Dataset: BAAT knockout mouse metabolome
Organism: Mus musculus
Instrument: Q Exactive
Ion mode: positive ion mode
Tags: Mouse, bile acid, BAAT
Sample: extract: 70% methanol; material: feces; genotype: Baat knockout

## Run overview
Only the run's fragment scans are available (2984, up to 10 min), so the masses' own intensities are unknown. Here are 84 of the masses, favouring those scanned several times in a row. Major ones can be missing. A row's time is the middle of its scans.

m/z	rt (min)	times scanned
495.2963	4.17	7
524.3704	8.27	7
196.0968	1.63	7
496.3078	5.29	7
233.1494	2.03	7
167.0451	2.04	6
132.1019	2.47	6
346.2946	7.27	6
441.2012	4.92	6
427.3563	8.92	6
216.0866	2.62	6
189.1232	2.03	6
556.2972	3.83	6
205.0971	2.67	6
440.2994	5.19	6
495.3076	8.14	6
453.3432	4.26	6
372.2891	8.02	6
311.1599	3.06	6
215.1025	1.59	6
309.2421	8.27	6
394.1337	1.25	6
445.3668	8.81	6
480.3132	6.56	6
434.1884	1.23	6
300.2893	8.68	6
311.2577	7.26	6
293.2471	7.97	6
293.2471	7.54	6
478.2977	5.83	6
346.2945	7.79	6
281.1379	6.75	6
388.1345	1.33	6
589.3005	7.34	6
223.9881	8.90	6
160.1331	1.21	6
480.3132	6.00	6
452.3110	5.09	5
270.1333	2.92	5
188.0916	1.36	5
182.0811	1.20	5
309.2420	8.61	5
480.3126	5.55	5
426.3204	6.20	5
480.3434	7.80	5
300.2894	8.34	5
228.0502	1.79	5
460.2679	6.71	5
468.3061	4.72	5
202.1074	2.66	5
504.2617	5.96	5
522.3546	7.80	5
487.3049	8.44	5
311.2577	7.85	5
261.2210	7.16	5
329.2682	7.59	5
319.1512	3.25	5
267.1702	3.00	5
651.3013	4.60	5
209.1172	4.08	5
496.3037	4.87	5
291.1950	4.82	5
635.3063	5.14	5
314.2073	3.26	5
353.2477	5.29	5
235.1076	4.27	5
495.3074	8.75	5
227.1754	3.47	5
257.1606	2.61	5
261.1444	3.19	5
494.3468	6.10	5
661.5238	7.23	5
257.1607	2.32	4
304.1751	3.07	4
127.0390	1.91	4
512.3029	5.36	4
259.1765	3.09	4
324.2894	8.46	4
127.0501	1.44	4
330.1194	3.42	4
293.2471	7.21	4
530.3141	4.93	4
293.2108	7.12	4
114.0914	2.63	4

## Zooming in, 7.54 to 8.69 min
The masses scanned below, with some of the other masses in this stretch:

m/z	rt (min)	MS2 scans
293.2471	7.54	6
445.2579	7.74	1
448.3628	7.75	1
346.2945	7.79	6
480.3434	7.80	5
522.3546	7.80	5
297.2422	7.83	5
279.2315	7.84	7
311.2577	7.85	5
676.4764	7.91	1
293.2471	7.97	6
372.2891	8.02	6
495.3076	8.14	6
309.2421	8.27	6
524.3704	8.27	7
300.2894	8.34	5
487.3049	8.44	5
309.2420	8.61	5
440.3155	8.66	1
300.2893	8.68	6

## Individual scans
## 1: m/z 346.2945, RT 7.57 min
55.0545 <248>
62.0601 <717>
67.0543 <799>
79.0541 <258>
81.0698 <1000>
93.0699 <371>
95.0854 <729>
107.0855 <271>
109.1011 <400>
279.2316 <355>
Likely formula C19H39NO4 ([M+H]+, ion C19H40NO4+).
Fragment ions:
- 279.2316 C18H31O2+
- 109.1011 C8H13+
- 107.0855 C8H11+
- 95.0854 C7H11+
- 93.0699 C7H9+
- 81.0698 C6H9+
- 79.0541 C6H7+
- 67.0543 C5H7+
- 62.0601 C2H8NO+
- 55.0545 C4H7+

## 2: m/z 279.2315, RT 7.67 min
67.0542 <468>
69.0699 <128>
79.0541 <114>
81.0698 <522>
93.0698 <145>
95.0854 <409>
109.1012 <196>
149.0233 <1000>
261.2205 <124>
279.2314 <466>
The ion is C18H31O2+. Likely class: Fatty Acyls.
Fragment ions:
- 279.2314 precursor
- 261.2205 C18H29O+ (H2O lost)
- 109.1012 C8H13+ (C10H18O2 lost)
- 95.0854 C7H11+ (C11H20O2 lost)
- 93.0698 C7H9+ (C11H22O2 lost)
- 81.0698 C6H9+ (C12H22O2 lost)
- 79.0541 C6H7+
- 69.0699 C5H9+
- 67.0542 C5H7+

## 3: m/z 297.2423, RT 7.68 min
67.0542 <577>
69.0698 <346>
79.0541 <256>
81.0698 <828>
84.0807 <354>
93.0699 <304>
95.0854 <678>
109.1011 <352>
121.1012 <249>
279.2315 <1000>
Neutral losses: H2O to 279.2315. Low-mass fragments fit 109.1011 C8H13+, 95.0854 C7H11+, 93.0699 C7H9+, 84.0807 C5H10N+, 81.0698 C6H9+, 79.0541 C6H7+, 69.0698 C5H9+, 67.0542 C5H7+. Often a marker: 84.0807 (lysine or pipecolate immonium); isomers are possible. No formula scored well. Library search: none.

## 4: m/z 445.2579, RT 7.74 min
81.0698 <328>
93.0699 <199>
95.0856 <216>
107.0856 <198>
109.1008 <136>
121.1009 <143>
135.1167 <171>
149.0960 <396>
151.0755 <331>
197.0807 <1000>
The ion is C26H37O6+.
Fragment ions:
- 197.0807 C10H13O4+
- 151.0755 C9H11O2+
- 149.0960 C10H13O+
- 135.1167 C10H15+
- 109.1008 C8H13+
- 107.0856 C8H11+
- 95.0856 C7H11+
- 93.0699 C7H9+
- 81.0698 C6H9+

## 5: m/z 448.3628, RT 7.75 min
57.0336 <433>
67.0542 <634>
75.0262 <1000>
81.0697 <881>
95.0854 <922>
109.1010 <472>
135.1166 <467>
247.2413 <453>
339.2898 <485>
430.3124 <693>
The ion is C24H50NO6+. A better scan would help confirm this.
Fragment ions:
- 339.2898 C21H39O3+
- 135.1166 C10H15+
- 109.1010 C8H13+
- 95.0854 C7H11+
- 81.0697 C6H9+
- 67.0542 C5H7+
- 57.0336 C3H5O+

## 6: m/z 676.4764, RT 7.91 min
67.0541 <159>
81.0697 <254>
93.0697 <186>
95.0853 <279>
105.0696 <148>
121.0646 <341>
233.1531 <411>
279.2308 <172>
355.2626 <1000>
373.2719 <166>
Candidate ion formulas, none certain: C39H66NO8+ 0.78. If C39H66NO8+: assigned ions: 373.2719 C24H37O3+, 355.2626 C24H35O2+, 279.2308 C18H31O2+, 233.1531 C15H21O2+, 121.0646 C8H9O+, 105.0696 C8H9+, 95.0853 C7H11+, 93.0697 C7H9+, 81.0697 C6H9+, 67.0541 C5H7+. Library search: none.

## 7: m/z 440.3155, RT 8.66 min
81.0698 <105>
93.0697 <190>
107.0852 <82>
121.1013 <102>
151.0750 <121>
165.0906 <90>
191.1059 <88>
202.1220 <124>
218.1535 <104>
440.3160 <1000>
The ion is C28H42NO3+.
Fragment ions:
- 440.3160 precursor
- 218.1535 C14H20NO+
- 202.1220 C13H16NO+
- 191.1059 C12H15O2+
- 165.0906 C10H13O2+
- 151.0750 C9H11O2+
- 107.0852 C8H11+
- 93.0697 C7H9+
- 81.0698 C6H9+

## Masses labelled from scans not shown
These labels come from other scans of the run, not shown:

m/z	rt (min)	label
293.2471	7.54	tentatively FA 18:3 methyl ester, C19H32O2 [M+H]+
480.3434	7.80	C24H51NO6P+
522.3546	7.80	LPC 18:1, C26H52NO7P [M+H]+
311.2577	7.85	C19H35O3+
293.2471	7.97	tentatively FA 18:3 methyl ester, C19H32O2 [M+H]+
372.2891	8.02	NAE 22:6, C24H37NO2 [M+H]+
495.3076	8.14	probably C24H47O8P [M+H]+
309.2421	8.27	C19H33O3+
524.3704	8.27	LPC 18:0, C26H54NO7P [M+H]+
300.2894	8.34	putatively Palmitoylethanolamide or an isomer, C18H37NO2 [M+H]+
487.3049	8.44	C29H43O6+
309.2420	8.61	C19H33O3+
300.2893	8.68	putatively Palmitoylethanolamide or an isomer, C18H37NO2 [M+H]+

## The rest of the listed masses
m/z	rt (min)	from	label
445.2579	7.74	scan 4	C26H37O6+
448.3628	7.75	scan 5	probably C24H50NO6+
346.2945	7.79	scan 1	probably C19H39NO4 [M+H]+
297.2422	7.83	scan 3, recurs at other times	not assigned (perhaps background, or a peak's tail)
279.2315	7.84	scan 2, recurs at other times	C18H31O2+ (perhaps background, or a peak's tail)
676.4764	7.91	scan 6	not assigned
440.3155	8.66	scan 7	C28H42NO3+